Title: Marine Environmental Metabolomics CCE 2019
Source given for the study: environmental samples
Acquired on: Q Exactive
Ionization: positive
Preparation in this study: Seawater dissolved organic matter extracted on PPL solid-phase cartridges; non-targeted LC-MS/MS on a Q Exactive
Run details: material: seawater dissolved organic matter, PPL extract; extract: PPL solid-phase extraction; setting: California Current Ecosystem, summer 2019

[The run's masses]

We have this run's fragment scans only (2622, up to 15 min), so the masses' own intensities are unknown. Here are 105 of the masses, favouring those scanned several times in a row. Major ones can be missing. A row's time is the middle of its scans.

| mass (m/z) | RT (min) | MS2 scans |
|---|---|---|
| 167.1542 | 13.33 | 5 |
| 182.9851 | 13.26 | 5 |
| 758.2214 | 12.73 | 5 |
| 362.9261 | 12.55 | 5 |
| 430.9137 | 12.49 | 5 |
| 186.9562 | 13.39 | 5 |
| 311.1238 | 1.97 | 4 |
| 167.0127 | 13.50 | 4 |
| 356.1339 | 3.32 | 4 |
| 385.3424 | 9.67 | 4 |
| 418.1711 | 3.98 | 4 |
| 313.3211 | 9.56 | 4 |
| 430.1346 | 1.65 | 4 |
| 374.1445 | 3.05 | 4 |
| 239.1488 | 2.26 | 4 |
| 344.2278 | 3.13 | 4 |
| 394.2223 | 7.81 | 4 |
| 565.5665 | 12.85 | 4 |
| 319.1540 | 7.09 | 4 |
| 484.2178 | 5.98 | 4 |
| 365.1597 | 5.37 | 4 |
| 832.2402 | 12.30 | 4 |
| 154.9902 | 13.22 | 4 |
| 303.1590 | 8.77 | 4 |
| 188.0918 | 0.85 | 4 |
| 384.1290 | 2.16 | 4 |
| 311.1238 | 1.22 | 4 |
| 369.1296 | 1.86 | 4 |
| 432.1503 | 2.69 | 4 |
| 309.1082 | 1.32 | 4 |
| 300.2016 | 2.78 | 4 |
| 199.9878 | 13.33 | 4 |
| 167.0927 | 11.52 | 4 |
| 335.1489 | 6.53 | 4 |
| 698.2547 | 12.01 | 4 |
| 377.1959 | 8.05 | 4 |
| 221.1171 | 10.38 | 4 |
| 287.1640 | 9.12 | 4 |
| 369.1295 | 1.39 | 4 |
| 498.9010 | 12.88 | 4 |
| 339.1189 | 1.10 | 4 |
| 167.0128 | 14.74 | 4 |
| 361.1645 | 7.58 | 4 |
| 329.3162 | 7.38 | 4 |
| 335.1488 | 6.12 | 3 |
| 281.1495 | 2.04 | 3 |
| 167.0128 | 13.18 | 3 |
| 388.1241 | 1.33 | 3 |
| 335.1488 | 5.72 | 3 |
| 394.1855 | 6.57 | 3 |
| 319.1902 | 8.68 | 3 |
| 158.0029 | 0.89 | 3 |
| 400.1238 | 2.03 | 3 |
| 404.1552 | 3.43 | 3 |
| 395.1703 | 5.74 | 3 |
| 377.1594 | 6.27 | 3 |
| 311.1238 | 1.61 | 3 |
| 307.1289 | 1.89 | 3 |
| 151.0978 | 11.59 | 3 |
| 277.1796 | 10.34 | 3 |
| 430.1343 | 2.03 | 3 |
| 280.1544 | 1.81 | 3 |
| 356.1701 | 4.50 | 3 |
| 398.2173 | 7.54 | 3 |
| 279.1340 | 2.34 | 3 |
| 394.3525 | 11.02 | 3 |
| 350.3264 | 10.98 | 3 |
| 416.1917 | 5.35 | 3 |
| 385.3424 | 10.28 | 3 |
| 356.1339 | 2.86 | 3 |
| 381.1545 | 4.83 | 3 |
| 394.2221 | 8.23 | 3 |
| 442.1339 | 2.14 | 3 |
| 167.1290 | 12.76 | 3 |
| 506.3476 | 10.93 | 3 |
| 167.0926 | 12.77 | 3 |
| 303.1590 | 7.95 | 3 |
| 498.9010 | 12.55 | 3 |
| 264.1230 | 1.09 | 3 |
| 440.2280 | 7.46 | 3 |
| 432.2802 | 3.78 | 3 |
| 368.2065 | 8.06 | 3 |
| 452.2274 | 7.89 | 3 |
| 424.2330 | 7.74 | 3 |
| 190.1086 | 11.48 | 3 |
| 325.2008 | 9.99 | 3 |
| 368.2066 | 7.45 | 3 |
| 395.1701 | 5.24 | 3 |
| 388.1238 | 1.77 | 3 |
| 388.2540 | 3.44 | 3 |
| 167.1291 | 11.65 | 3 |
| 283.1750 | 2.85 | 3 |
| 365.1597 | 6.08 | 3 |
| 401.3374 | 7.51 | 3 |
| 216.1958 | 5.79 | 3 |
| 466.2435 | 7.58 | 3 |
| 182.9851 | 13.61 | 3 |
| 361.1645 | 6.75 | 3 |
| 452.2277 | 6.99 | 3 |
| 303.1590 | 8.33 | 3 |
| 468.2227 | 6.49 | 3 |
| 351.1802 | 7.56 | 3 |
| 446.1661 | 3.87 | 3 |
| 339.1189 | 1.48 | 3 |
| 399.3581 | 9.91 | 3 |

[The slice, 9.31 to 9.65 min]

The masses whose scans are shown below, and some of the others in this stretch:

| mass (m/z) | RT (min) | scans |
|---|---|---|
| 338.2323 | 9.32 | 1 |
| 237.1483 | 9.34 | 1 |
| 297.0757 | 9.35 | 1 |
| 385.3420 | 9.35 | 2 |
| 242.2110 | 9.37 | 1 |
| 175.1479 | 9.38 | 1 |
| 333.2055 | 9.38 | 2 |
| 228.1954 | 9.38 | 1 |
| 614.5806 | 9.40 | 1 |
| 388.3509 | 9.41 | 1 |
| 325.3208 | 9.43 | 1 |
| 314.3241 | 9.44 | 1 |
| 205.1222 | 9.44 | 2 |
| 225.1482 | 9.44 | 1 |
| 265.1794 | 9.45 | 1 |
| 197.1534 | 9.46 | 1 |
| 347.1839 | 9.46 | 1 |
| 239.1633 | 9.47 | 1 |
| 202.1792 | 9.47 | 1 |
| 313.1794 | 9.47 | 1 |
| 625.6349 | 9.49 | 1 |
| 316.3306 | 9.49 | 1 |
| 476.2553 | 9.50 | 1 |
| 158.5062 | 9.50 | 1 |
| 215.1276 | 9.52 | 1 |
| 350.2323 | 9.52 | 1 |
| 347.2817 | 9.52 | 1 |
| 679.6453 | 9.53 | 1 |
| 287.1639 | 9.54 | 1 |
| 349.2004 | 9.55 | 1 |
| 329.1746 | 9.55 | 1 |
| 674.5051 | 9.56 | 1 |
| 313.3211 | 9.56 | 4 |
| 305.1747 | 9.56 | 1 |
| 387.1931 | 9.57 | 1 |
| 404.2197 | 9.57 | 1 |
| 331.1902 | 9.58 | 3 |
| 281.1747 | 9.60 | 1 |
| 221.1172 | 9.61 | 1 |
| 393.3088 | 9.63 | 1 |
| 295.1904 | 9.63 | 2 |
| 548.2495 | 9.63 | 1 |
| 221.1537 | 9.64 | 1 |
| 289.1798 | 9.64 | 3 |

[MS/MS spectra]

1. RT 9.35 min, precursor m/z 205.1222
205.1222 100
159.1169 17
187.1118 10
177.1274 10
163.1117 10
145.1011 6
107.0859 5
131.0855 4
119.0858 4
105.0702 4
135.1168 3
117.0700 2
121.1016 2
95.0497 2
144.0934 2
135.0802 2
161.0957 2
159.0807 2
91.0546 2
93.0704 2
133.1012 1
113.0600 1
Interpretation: The ion is C13H17O2+. Confidence 1.00.
Annotated peaks: 91.0546 C7H7+; 93.0704 C7H9+; 95.0497 C6H7O+; 105.0702 C8H9+; 107.0859 C8H11+ loss of C5H6O2; 113.0600 C6H9O2+ loss of C7H8; 117.0700 C9H9+ loss of C4H8O2; 119.0858 C9H11+ loss of C4H6O2; 121.1016 C9H13+ loss of C4H4O2; 131.0855 C10H11+ loss of C3H6O2; 133.1012 C10H13+ loss of C3H4O2; 135.0802 C9H11O+ loss of C4H6O; 135.1168 C10H15+ loss of C3H2O2; 144.0934 C11H12+•; 145.1011 C11H13+ loss of C2H4O2; 159.0807 C11H11O+ loss of C2H6O; 159.1169 C12H15+ loss of CH2O2; 161.0957 C11H13O+ loss of C2H4O; 163.1117 C11H15O+ loss of C2H2O; 177.1274 C12H17O+ loss of CO; 187.1118 C13H15O+ loss of H2O; 205.1222 C13H17O2+ (precursor)

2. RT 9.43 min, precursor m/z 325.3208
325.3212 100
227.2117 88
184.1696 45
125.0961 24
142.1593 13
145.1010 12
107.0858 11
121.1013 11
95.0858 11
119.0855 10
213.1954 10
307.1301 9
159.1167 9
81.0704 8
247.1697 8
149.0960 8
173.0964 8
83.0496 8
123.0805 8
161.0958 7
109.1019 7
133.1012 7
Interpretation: By mass alone: 142.1593 C9H20N+, 125.0961 C8H13O+, 123.0805 C8H11O+, 121.1013 C9H13+, 119.0855 C9H11+, 109.1019 C8H13+, 107.0858 C8H11+, 95.0858 C7H11+, 83.0496 C5H7O+, 81.0704 C6H9+.

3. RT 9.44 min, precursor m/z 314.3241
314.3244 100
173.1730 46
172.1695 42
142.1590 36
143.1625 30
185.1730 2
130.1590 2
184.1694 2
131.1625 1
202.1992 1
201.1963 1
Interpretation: Likely formula C19H40N2O ([M+H]+, ion C19H41N2O+). The selected precursor is its M+1 isotope peak. Confidence 0.85.

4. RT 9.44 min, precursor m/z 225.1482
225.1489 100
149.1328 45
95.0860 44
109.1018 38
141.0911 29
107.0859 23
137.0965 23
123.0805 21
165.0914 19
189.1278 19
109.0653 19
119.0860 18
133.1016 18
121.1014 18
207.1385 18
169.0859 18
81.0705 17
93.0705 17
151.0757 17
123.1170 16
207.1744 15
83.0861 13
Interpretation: The ion is C13H21O3+. Confidence 1.00.
Annotated peaks: 81.0705 C6H9+; 83.0861 C6H11+; 93.0705 C7H9+; 95.0860 C7H11+; 107.0859 C8H11+; 109.0653 C7H9O+; 109.1018 C8H13+; 119.0860 C9H11+; 121.1014 C9H13+; 123.0805 C8H11O+; 123.1170 C9H15+; 133.1016 C10H13+ loss of C3H8O3; 137.0965 C9H13O+ loss of C4H8O2; 141.0911 C8H13O2+ loss of C5H8O; 149.1328 C11H17+ loss of C2H4O3; 151.0757 C9H11O2+ loss of C4H10O; 165.0914 C10H13O2+ loss of C3H8O; 169.0859 C9H13O3+ loss of C4H8; 189.1278 C13H17O+ loss of 2 H2O; 207.1385 C13H19O2+ loss of H2O; 225.1489 C13H21O3+ (precursor)

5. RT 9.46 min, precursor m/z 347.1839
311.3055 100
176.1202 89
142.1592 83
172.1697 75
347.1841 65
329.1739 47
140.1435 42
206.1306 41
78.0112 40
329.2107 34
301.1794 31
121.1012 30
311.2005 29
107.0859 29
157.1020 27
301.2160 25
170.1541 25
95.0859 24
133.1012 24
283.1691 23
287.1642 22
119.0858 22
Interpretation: The ion is C20H27O5+. A better scan would help confirm this. Confidence 0.97.
Annotated peaks: 95.0859 C7H11+; 107.0859 C8H11+; 119.0858 C9H11+; 121.1012 C9H13+; 133.1012 C10H13+; 157.1020 C12H13+; 176.1202 C12H16O+•; 206.1306 C13H18O2+•; 287.1642 C18H23O3+ loss of C2H4O2; 347.1841 C20H27O5+ (precursor)

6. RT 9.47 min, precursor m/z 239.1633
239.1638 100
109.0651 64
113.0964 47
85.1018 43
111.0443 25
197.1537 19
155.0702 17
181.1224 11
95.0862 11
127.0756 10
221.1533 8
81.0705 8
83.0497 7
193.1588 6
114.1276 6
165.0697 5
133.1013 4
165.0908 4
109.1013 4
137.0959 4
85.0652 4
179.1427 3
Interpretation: Likely formula C14H22O3 ([M+H]+, ion C14H23O3+). Confidence 0.85.
Annotated peaks: 81.0705 C6H9+; 83.0497 C5H7O+; 85.0652 C5H9O+; 85.1018 C6H13+; 95.0862 C7H11+; 109.0651 C7H9O+; 109.1013 C8H13+; 111.0443 C6H7O2+; 113.0964 C7H13O+; 127.0756 C7H11O2+; 133.1013 C10H13+; 137.0959 C9H13O+; 155.0702 C8H11O3+ loss of C6H12; 165.0908 C10H13O2+ loss of C4H10O; 179.1427 C12H19O+ loss of C2H4O2; 181.1224 C11H17O2+ loss of C3H6O; 193.1588 C13H21O+ loss of CH2O2; 197.1537 C12H21O2+ loss of C2H2O; 221.1533 C14H21O2+ loss of H2O; 239.1638 C14H23O3+ (precursor)

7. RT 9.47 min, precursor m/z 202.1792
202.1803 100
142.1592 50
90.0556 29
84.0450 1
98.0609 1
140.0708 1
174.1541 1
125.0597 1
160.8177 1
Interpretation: Likely formula C11H23NO2 ([M+H]+, ion C11H24NO2+). Confidence 0.98.
Annotated peaks: 90.0556 C3H8NO2+; 142.1592 C9H20N+ loss of C2H4O2; 202.1803 C11H24NO2+ (precursor)

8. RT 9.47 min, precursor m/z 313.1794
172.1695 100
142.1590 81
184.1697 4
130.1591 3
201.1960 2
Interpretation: The ion is C20H25O3+. A better scan would help confirm this. Some main peaks are unassigned, so the spectrum may be mixed.

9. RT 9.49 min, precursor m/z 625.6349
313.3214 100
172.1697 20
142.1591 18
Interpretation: Tentative composition C38H81N4O2+. Confidence 0.69.
Annotated peaks: 142.1591 C9H20N+; 172.1697 C10H22NO+; 313.3214 C19H41N2O+

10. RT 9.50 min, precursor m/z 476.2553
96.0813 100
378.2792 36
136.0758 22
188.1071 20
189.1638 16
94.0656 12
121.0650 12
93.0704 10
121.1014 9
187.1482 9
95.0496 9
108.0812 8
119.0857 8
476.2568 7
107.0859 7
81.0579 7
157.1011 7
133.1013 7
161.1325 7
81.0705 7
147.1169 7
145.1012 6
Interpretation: Mass differences fit H3PO4 to 378.2792. By mass alone: 161.1325 C12H17+, 147.1169 C11H15+, 145.1012 C11H13+, 136.0758 C8H10NO+, 133.1013 C10H13+, 121.1014 C9H13+, 121.0650 C8H9O+, 119.0857 C9H11+, 108.0812 C7H10N+, 107.0859 C8H11+, 96.0813 C6H10N+, 95.0496 C6H7O+, 94.0656 C6H8N+, 93.0704 C7H9+, 81.0705 C6H9+.

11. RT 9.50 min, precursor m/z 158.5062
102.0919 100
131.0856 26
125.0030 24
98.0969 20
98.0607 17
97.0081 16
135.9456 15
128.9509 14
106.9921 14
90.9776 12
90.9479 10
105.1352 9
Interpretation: Not annotated.

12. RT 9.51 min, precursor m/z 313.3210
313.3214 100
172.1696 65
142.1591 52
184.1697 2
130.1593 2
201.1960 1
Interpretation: Likely formula C19H40N2O ([M+H]+, ion C19H41N2O+). Confidence 1.00. Likely class: Carboxylic acids and derivatives.
Annotated peaks: 142.1591 C9H20N+; 172.1696 C10H22NO+; 313.3214 C19H41N2O+ (precursor)
Chance of each structure for C19H40N2O [M+H]+: CCCCCCCCNCCC(=O)NCCCCCCCC (in silico) (10%); other (90%)

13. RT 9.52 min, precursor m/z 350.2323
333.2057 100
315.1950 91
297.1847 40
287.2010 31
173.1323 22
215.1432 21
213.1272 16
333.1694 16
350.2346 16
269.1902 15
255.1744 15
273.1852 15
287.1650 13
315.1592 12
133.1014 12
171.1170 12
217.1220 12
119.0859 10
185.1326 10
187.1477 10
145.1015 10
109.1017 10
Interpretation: Likely formula C20H28O4 ([M+NH4]+, ion C20H32NO4+).

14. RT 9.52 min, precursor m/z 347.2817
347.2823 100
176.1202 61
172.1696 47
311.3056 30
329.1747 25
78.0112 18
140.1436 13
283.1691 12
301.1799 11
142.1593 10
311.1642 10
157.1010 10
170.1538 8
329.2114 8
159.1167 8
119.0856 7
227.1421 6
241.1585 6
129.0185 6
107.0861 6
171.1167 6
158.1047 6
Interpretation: Mass differences fit HCl to 311.3056. By mass alone: 142.1593 C9H20N+, 140.1436 C9H18N+, 129.0185 C5H5O4+, 119.0856 C9H11+, 107.0861 C8H11+.

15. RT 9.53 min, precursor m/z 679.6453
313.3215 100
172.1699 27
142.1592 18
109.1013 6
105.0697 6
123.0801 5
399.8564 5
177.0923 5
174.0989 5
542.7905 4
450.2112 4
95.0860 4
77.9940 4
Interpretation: By mass alone: 172.1699 C10H22NO+, 142.1592 C9H20N+, 109.1013 C8H13+, 105.0697 C8H9+. Tentative formulas, best first: C41H83N4O3+ 0.12.

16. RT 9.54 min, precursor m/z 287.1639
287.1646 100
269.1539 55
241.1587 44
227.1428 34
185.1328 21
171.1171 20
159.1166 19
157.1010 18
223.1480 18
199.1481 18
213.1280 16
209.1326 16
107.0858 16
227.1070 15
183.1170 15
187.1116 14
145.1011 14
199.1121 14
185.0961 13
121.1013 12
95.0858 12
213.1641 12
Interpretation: The ion is C18H23O3+. Confidence 1.00.
Annotated peaks: 95.0858 C7H11+; 107.0858 C8H11+; 121.1013 C9H13+; 145.1011 C11H13+; 157.1010 C12H13+; 159.1166 C12H15+; 171.1171 C13H15+; 183.1170 C14H15+; 185.0961 C13H13O+; 185.1328 C14H17+; 187.1116 C13H15O+; 199.1121 C14H15O+ loss of C4H8O2; 199.1481 C15H19+ loss of C3H4O3; 209.1326 C16H17+ loss of C2H6O3; 213.1280 C15H17O+ loss of C3H6O2; 213.1641 C16H21+ loss of C2H2O3; 223.1480 C17H19+ loss of CH2O2 + H2O; 227.1070 C15H15O2+ loss of C3H8O; 227.1428 C16H19O+ loss of C2H4O2; 241.1587 C17H21O+ loss of CH2O2; 269.1539 C18H21O2+ loss of H2O; 287.1646 C18H23O3+ (precursor)

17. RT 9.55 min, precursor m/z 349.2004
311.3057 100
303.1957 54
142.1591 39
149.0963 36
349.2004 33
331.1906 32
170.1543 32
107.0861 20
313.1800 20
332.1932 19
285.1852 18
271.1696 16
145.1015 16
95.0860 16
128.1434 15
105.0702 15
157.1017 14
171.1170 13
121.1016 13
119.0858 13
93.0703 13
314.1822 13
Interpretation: Likely formula C20H28O5 ([M+H]+, ion C20H29O5+). Confidence 0.80.
Annotated peaks: 93.0703 C7H9+; 95.0860 C7H11+; 105.0702 C8H9+; 107.0861 C8H11+; 119.0858 C9H11+; 121.1016 C9H13+; 145.1015 C11H13+; 149.0963 C10H13O+; 157.1017 C12H13+; 171.1170 C13H15+; 271.1696 C18H23O2+ loss of C2H6O3; 285.1852 C19H25O2+ loss of CH2O2 + H2O; 303.1957 C19H27O3+ loss of CH2O2; 313.1800 C20H25O3+ loss of 2 H2O; 331.1906 C20H27O4+ loss of H2O; 349.2004 C20H29O5+ (precursor)

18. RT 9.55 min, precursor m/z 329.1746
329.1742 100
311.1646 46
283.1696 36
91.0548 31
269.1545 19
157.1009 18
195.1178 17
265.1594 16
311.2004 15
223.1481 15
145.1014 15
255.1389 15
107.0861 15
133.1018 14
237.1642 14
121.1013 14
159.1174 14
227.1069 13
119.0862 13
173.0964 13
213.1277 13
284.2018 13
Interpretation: The ion is C20H25O4+. Confidence 1.00.
Annotated peaks: 91.0548 C7H7+; 107.0861 C8H11+; 119.0862 C9H11+; 121.1013 C9H13+; 133.1018 C10H13+; 145.1014 C11H13+; 157.1009 C12H13+; 159.1174 C12H15+; 173.0964 C12H13O+; 195.1178 C15H15+; 213.1277 C15H17O+; 223.1481 C17H19+; 227.1069 C15H15O2+; 237.1642 C18H21+ loss of C2H4O4; 255.1389 C17H19O2+ loss of C3H6O2; 265.1594 C19H21O+ loss of CH2O2 + H2O; 269.1545 C18H21O2+ loss of C2H4O2; 283.1696 C19H23O2+ loss of CH2O2; 311.1646 C20H23O3+ loss of H2O; 329.1742 C20H25O4+ (precursor)

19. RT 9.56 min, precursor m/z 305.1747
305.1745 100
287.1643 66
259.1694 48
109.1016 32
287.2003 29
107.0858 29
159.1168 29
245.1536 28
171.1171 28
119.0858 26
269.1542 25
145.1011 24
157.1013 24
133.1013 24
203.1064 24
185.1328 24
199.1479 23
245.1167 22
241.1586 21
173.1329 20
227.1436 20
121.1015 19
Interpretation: The ion is C18H25O4+. Confidence 1.00.
Annotated peaks: 107.0858 C8H11+; 109.1016 C8H13+; 119.0858 C9H11+; 121.1015 C9H13+; 133.1013 C10H13+; 145.1011 C11H13+; 157.1013 C12H13+; 159.1168 C12H15+; 171.1171 C13H15+; 173.1329 C13H17+; 185.1328 C14H17+; 199.1479 C15H19+; 203.1064 C13H15O2+; 227.1436 C16H19O+ loss of C2H6O3; 241.1586 C17H21O+ loss of CH2O2 + H2O; 245.1536 C16H21O2+ loss of C2H4O2; 259.1694 C17H23O2+ loss of CH2O2; 269.1542 C18H21O2+ loss of 2 H2O; 287.1643 C18H23O3+ loss of H2O; 305.1745 C18H25O4+ (precursor)

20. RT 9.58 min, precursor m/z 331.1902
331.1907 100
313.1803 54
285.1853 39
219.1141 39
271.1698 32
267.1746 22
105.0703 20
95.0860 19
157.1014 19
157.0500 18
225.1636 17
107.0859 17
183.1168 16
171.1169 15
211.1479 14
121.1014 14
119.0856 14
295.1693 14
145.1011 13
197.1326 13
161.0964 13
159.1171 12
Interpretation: The ion is C20H27O4+. Confidence 1.00.
Annotated peaks: 95.0860 C7H11+; 105.0703 C8H9+; 107.0859 C8H11+; 119.0856 C9H11+; 121.1014 C9H13+; 145.1011 C11H13+; 157.0500 C7H9O4+; 157.1014 C12H13+; 159.1171 C12H15+; 161.0964 C11H13O+; 171.1169 C13H15+; 183.1168 C14H15+; 197.1326 C15H17+; 211.1479 C16H19+; 225.1636 C17H21+; 267.1746 C19H23O+ loss of CH2O2 + H2O; 271.1698 C18H23O2+ loss of C2H4O2; 285.1853 C19H25O2+ loss of CH2O2; 295.1693 C20H23O2+ loss of 2 H2O; 313.1803 C20H25O3+ loss of H2O; 331.1907 C20H27O4+ (precursor)

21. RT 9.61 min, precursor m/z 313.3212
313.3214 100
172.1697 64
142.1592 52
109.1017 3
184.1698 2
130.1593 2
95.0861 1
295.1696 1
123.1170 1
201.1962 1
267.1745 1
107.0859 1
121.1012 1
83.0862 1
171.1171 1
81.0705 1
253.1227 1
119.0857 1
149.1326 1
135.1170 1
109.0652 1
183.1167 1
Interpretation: Likely formula C19H40N2O ([M+H]+, ion C19H41N2O+). Confidence 0.99. Likely class: Carboxylic acids and derivatives.
Annotated peaks: 109.1017 C8H13+; 142.1592 C9H20N+; 172.1697 C10H22NO+; 313.3214 C19H41N2O+ (precursor)
Chance of each structure for C19H40N2O [M+H]+: CCCCCCCCNCCC(=O)NCCCCCCCC (in silico) (10%); other (90%)

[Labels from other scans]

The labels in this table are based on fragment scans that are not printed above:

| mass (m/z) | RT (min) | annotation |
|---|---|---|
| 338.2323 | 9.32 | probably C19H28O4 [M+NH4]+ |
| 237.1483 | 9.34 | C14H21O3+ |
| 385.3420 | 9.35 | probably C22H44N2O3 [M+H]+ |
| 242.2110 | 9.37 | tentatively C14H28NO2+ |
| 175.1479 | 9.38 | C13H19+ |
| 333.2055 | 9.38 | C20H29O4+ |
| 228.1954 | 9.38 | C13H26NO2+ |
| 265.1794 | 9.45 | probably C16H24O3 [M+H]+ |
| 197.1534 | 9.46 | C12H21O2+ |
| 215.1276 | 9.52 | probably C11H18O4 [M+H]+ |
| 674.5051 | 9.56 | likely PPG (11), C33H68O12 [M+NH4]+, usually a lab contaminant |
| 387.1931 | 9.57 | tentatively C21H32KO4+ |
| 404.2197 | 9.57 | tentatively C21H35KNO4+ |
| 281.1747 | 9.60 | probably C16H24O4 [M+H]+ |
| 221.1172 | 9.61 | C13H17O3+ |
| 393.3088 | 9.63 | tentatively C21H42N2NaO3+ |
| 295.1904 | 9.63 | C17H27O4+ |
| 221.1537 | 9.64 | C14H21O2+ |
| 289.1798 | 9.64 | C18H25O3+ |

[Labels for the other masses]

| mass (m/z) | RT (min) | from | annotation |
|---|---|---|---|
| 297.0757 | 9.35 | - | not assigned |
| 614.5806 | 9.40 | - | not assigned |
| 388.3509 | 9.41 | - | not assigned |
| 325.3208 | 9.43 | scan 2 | not assigned |
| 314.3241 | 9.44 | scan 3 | perhaps an isotope peak of C19H41N2O+ |
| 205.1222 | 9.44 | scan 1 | C13H17O2+ |
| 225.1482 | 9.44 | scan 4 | C13H21O3+ |
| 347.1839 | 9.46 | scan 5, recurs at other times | probably C20H27O5+ (perhaps background, or a peak's tail) |
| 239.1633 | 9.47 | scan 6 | probably C14H22O3 [M+H]+ |
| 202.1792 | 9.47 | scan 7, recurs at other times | probably C11H23NO2 [M+H]+ (perhaps background, or a peak's tail) |
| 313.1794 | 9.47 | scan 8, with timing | probably [M+H-2H2O]+ of the molecule that gives 349.2004 (C20H28O5) |
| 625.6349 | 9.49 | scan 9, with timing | probably [2M+H]+ of the molecule that gives 313.3211 (C19H40N2O) |
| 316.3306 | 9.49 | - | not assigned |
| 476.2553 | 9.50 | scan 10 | not assigned |
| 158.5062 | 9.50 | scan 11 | not assigned |
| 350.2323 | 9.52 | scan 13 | probably C20H28O4 [M+NH4]+ |
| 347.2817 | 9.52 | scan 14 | not assigned |
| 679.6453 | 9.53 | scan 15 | not assigned |
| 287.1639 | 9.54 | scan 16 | C18H23O3+ |
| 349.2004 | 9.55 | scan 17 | probably C20H28O5 [M+H]+ |
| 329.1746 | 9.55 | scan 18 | C20H25O4+ |
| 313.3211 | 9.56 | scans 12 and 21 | probably C19H40N2O [M+H]+ |
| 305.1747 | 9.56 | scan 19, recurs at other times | C18H25O4+ (perhaps background, or a peak's tail) |
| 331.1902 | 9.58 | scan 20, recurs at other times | C20H27O4+ (perhaps background, or a peak's tail) |
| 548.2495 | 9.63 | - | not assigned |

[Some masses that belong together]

- At 9.55 min, 2 masses probably come from one molecule, C20H28O5: 349.2004 [M+H]+ and 313.1794 [M+H-2H2O]+.
- At 9.56 min, 2 masses probably come from one molecule, C19H40N2O: 313.3211 [M+H]+ and 625.6349 [2M+H]+.